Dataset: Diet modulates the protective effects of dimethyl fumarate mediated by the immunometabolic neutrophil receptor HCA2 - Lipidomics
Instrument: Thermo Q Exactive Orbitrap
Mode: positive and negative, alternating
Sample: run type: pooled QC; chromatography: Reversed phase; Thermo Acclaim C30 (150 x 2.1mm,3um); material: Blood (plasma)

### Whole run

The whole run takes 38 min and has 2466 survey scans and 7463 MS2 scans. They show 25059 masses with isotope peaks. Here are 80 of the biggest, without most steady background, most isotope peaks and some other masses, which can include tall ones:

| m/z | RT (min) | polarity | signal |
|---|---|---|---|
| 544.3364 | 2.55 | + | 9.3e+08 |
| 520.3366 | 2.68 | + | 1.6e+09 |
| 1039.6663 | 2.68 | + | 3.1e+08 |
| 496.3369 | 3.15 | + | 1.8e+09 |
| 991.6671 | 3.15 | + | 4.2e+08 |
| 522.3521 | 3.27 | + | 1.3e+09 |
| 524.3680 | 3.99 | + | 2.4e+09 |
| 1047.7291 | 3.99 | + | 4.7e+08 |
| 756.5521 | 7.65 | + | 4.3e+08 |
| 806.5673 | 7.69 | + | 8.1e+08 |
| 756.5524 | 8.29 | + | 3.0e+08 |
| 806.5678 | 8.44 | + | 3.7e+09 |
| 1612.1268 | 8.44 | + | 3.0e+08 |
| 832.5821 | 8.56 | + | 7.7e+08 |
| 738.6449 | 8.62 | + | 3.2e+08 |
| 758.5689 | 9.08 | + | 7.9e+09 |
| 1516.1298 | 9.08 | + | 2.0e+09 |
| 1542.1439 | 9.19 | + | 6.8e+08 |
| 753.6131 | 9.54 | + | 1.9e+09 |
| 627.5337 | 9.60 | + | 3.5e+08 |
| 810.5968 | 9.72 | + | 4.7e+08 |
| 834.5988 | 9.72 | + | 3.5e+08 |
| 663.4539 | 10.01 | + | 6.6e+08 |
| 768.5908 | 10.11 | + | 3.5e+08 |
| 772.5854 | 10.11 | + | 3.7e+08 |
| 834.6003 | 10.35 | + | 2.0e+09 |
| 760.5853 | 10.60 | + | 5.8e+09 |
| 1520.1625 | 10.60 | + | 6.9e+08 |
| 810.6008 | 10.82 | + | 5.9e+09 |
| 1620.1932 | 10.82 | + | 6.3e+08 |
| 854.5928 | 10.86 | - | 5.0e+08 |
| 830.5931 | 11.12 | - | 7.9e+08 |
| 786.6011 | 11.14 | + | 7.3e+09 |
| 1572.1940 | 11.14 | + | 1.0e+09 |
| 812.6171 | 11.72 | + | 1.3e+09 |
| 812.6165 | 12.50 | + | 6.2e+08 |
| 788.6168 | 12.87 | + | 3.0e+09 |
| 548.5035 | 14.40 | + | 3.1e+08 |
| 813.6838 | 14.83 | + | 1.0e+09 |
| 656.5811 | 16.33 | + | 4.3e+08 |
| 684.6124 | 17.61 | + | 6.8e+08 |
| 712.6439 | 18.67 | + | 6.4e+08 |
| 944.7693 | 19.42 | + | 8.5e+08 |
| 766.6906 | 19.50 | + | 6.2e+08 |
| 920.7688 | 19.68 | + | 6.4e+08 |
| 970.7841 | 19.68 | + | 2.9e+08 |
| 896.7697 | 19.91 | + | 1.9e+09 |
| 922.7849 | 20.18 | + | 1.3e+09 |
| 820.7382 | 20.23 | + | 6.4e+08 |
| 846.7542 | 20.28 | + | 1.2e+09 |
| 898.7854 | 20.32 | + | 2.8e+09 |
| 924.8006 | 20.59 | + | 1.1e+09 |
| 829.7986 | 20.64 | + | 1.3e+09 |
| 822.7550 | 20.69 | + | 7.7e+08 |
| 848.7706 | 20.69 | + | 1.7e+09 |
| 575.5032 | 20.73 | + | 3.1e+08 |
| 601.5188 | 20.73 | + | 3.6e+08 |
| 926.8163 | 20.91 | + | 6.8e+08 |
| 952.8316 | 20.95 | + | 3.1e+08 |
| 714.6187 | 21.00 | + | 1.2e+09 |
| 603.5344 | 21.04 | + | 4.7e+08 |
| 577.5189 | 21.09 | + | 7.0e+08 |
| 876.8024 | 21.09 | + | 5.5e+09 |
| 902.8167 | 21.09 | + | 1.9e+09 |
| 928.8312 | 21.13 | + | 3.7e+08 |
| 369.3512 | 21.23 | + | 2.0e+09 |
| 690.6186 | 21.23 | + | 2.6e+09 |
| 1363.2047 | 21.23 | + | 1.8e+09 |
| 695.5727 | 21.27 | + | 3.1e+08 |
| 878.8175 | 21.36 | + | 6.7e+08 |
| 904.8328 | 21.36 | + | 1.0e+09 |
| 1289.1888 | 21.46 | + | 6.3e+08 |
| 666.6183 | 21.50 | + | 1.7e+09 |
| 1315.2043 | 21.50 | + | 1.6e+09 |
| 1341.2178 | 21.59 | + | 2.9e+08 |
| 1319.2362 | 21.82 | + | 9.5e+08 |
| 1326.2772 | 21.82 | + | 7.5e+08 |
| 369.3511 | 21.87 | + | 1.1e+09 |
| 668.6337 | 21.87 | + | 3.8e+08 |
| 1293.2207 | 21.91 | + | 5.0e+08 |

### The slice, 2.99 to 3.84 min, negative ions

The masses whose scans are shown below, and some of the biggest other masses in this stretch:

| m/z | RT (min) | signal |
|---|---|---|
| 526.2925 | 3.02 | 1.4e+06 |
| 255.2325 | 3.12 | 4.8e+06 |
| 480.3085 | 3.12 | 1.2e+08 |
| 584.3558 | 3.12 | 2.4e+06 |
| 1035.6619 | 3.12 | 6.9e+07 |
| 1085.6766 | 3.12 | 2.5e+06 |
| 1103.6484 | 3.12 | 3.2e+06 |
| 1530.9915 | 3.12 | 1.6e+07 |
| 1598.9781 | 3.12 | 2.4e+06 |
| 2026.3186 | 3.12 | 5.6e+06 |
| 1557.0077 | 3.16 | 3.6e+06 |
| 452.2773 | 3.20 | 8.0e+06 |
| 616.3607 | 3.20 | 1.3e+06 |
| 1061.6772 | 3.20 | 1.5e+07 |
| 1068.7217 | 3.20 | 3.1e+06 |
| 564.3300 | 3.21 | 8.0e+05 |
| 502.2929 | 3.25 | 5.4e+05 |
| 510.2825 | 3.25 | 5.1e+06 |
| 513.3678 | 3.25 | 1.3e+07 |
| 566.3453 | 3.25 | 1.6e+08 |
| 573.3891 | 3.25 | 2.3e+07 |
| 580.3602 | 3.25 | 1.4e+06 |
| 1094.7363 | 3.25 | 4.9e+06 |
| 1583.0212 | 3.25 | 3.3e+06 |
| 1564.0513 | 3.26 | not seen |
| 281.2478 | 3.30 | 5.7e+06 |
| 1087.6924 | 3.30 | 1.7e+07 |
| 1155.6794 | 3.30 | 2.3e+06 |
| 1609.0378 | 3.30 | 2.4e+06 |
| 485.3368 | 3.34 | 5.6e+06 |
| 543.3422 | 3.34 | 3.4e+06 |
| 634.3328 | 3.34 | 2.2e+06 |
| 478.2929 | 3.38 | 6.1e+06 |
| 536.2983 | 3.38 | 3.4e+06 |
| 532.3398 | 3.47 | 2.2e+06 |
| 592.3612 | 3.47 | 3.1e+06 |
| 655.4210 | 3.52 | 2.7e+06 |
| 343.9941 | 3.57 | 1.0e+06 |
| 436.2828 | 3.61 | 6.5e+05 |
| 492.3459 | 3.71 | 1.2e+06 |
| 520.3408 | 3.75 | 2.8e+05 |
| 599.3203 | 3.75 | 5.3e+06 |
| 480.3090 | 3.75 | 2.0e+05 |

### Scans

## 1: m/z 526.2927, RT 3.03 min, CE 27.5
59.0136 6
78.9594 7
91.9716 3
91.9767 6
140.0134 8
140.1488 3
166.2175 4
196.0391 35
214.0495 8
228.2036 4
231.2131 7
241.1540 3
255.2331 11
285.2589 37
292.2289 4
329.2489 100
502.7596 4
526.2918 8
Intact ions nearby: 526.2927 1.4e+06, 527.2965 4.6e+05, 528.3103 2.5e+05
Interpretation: Level 3: LPE 22:5 | C27H46NO7P | [M-H]-. The chain is known only by its carbons and double bonds.
Annotated peaks: m/z 59.0136 C2H3O2- | m/z 78.9594 O3P- | m/z 196.0391 C5H11NO5P- | m/z 214.0495 C5H13NO6P- | m/z 231.2131 C17H27- | m/z 255.2331 C16H31O2- | m/z 285.2589 C21H33- | m/z 329.2489 C22H33O2- | m/z 526.2918 C27H45NO7P- (precursor)

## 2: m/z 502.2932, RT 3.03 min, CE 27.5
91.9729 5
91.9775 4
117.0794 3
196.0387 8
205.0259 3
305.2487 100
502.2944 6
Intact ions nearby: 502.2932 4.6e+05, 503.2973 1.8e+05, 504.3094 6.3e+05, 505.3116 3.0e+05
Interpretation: lysophosphatidylethanolamine; LPE 20:3; C25H46NO7P; [M-H]-.
Annotated peaks: m/z 196.0387 C5H11NO5P- | m/z 305.2487 C20H33O2- | m/z 502.2944 C25H45NO7P- (precursor)

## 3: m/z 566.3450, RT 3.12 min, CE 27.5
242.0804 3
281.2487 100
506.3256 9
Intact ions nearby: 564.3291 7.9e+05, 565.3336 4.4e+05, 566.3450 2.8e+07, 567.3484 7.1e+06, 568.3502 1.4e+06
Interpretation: Ion C27H53NO9P-, likely [M+HCOO]- of C26H52NO7P; structure open. Likely class: Glycerophospholipids.
Annotated peaks: m/z 281.2487 C18H33O2- | m/z 506.3256 C25H49NO7P- loss of C2H4O2

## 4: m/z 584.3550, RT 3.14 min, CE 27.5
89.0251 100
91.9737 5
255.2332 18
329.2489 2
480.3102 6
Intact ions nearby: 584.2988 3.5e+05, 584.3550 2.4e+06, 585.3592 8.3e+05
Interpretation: Ion formula C27H55NO10P-; adduct and structure open. This ion alone may not settle the call.
Annotated peaks: m/z 89.0251 C3H5O3- | m/z 255.2332 C16H31O2- | m/z 480.3102 C23H47NO7P-

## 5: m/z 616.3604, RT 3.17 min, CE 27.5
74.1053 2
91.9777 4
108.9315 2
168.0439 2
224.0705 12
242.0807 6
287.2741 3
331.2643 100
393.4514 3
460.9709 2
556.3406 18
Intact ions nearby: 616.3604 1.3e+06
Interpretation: Level 3: LPC 22:4 | C30H54NO7P | [M+HCOO]-. The chain is known only by its carbons and double bonds.
Annotated peaks: m/z 224.0705 C7H15NO5P- | m/z 242.0807 C7H17NO6P- | m/z 331.2643 C22H35O2- | m/z 556.3406 C29H51NO7P- loss of C2H4O2

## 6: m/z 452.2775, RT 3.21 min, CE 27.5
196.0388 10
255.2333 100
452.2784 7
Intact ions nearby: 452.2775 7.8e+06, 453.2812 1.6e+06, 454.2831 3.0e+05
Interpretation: [M-H]- of LPE 16:0, C21H44NO7P (rule-based lipid annotation).
Annotated peaks: m/z 196.0388 C5H11NO5P- | m/z 255.2333 C16H31O2- | m/z 452.2784 C21H43NO7P- (precursor)

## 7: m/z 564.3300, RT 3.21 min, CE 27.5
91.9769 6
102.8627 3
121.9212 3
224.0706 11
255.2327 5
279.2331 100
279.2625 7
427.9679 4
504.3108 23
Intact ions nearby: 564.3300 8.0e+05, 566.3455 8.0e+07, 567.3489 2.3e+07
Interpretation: Level 3: LPC 18:2 | C26H50NO7P | [M+HCOO]-. Double-bond position and branching are not determined.
Annotated peaks: m/z 224.0706 C7H15NO5P- | m/z 255.2327 C16H31O2- | m/z 279.2331 C18H31O2- | m/z 504.3108 C25H47NO7P- loss of C2H4O2

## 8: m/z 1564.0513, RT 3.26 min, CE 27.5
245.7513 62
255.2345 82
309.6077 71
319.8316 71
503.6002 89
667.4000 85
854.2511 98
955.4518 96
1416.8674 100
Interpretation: Tentative composition C87H153O19P2-. Much of the strong signal is not assigned to this ion.

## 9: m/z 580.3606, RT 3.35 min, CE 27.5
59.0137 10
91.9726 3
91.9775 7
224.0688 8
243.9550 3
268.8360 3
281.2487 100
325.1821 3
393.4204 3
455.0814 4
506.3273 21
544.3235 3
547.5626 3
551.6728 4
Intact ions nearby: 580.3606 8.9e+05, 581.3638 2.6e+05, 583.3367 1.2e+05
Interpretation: Tentatively the lipid LPC 18:1 (C26H52NO7P, [M+CH3COO]-).
Annotated peaks: m/z 59.0137 C2H3O2- | m/z 224.0688 C7H15NO5P- | m/z 281.2487 C18H33O2- | m/z 506.3273 C25H49NO7P- loss of C3H6O2

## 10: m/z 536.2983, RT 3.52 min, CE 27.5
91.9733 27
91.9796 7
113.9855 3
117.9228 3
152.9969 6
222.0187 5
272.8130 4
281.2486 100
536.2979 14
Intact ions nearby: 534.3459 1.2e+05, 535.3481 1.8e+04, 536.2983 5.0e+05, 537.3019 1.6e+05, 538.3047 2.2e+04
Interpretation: Ion C25H47NO9P-, likely [M-H]- of C25H48NO9P; structure open. Likely class: Glycerophospholipids.
Ranked candidates for C25H48NO9P [M-H]-: CCCCCCCCC=CCCCCCCCC(=O)OCC(O)COP(=O)(O)OCC(N)C(=O)OC: 0.35 | CCCCCCCCC=CCCCCCCCC(=O)OC(COC)COP(=O)(O)OCC(N)C(=O)O: 0.08 | CCCCCCCCC=CCCCCCCCC(=O)OCC(COC)OP(=O)(O)OCC(N)C(=O)O: 0.07 | CCCCCCCCC=CCCCCCCCC(=O)OCC(COP(=O)(O)OCC(N)C(=O)O)OC: 0.05 | none of these: 0.45
Annotated peaks: m/z 152.9969 C3H6O5P- | m/z 281.2486 C18H33O2- | m/z 536.2979 C25H47NO9P- (precursor)

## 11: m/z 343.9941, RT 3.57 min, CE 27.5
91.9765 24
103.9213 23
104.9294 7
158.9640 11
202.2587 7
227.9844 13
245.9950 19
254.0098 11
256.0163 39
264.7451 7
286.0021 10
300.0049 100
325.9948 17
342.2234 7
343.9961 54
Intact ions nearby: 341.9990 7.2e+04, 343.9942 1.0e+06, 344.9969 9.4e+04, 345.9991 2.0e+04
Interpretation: Neutral losses: CO2 to 300.0049. Candidate ion formulas, none certain: C8H12NO10P2- 0.82. Top candidate: [M-H]- of C8H13NO10P2. If C8H12NO10P2-: fragments: 300.0049 C7H12NO8P2-, 256.0163 C6H12NO6P2-, 245.9950 C4H10NO7P2-, 227.9844 C4H8NO6P2-.

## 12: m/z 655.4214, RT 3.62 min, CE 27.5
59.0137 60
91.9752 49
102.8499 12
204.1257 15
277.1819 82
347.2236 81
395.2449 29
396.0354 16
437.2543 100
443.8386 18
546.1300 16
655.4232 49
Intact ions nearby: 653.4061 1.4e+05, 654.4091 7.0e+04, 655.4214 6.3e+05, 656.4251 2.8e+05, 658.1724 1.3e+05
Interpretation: [M-H]- of C39H60O8; a weak lead is CC(C)(C)c1cc(CCC(=O)OCC(CO)(CO)COC(=O)CCc2cc(C(C)(C)C)c(O)c(C(C)(C)C)c2)cc(C(C)(C)C)c1O or something close to it. Likely class: Benzene and substituted derivatives.
Ranked candidates for C39H60O8 [M-H]-: CC(C)(C)c1cc(CCC(=O)OCC(CO)(CO)COC(=O)CCc2cc(C(C)(C)C)c(O)c(C(C)(C)C)c2)cc(C(C)(C)C)c1O: 0.48 | none of these: 0.52
Annotated peaks: m/z 59.0137 C2H3O2- | m/z 277.1819 C17H25O3- | m/z 347.2236 C21H31O4- | m/z 395.2449 C22H35O6- | m/z 437.2543 C24H37O7- | m/z 655.4232 C39H59O8- (precursor)

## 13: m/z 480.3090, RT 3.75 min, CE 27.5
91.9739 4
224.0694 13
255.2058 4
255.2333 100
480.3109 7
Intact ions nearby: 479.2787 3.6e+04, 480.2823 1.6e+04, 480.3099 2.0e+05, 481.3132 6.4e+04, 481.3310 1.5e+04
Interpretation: Ion C23H47NO7P-, likely [M-H]- of C23H48NO7P; structure open. Likely class: Glycerophospholipids. A better scan would help confirm this.
Ranked candidates for C23H48NO7P [M-H]-: CCCCCCCCCCCCCCCC(=O)OCC(O)COP(=O)(O)OCCN(C)C: 0.18 | CCCCCCCCCCCCCCCC(=O)OC(COCC)COP(=O)(O)OCCN: 0.04 | none of these: 0.78
Annotated peaks: m/z 224.0694 C7H15NO5P- | m/z 255.2333 C16H31O2- | m/z 480.3109 C23H47NO7P- (precursor)

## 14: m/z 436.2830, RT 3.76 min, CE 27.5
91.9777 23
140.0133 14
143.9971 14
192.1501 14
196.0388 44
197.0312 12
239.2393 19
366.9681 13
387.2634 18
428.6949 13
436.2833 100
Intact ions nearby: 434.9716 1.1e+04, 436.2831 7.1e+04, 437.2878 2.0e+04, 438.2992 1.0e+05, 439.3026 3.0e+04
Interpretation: Ion formula C21H43NO6P-; adduct and structure open. A better scan would help confirm this.

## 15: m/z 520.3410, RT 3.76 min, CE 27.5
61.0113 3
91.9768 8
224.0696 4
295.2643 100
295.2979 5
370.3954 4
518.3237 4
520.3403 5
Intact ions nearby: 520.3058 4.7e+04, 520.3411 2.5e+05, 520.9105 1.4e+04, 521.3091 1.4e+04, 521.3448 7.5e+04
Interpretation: Tentative composition C26H51NO7P-. Likely class: Glycerophospholipids.
Annotated peaks: m/z 224.0696 C7H15NO5P- | m/z 295.2643 C19H35O2- | m/z 520.3403 C26H51NO7P- (precursor)

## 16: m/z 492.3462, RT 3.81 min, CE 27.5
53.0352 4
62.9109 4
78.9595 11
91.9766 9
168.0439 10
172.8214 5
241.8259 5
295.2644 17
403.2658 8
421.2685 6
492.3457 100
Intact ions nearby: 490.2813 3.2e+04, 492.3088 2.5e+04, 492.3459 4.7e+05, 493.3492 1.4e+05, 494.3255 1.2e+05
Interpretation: Tentative composition C25H51NO6P-.

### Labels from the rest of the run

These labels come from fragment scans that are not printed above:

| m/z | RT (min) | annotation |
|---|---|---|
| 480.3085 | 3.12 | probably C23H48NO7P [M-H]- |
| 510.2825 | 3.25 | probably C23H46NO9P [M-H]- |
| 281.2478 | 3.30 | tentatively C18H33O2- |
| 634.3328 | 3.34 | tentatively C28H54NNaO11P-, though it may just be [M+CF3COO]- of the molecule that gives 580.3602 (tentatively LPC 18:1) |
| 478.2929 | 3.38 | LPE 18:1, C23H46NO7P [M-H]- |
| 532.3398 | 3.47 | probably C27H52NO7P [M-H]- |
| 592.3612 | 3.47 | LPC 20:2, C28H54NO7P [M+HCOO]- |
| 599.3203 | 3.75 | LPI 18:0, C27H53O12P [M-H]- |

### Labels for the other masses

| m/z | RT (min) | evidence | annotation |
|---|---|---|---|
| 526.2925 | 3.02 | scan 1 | LPE 22:5, C27H46NO7P [M-H]- |
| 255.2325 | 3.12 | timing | probably an in-source fragment of the molecule that gives 584.3558 (C27H55NO10P-) |
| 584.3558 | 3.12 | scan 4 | probably C27H55NO10P- |
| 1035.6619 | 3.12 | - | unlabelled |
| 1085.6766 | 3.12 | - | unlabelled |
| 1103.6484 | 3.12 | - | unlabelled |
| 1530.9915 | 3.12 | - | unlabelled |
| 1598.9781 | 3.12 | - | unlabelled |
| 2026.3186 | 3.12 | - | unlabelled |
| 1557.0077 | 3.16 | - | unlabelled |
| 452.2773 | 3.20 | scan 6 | LPE 16:0, C21H44NO7P [M-H]- |
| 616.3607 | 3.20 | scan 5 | LPC 22:4, C30H54NO7P [M+HCOO]- |
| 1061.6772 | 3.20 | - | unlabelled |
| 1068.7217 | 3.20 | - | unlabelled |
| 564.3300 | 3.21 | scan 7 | LPC 18:2, C26H50NO7P [M+HCOO]- |
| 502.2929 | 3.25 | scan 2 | LPE 20:3, C25H46NO7P [M-H]- |
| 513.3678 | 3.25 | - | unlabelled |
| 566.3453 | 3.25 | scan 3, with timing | probably [M+HCOO]- of the molecule that gives 580.3602 (tentatively LPC 18:1) |
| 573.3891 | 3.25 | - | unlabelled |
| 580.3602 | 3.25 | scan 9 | tentatively LPC 18:1, C26H52NO7P [M+CH3COO]- |
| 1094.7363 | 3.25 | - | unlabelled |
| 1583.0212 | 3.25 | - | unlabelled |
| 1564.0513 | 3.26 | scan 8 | tentatively C87H153O19P2- (the spectrum may be mixed) (not in the survey scan, so doubtful) |
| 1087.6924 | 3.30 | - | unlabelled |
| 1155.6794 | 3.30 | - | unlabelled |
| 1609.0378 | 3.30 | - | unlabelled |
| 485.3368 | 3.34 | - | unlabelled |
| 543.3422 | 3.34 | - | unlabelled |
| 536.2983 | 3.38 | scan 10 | probably C25H48NO9P [M-H]- |
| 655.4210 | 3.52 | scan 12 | tentatively CC(C)(C)c1cc(CCC(=O)OCC(CO)(CO)COC(=O)CCc2cc(C(C)(C)C)c(O)c(C(C)(C)C)c2)cc(C(C)(C)C)c1O or an isomer, C39H60O8 [M-H]-, usually a lab contaminant |
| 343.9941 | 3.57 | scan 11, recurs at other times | unlabelled (perhaps background, or a peak's tail) |
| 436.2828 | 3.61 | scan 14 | probably C21H43NO6P- |
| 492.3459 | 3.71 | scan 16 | tentatively C25H51NO6P- |
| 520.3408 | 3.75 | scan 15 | tentatively C26H51NO7P- |
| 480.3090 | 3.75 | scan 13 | probably C23H48NO7P [M-H]- |

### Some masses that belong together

- At 3.25 min, 2 masses probably come from one molecule, tentatively LPC 18:1 (C26H52NO7P): 580.3602 [M+CH3COO]- and 566.3453 [M+HCOO]-.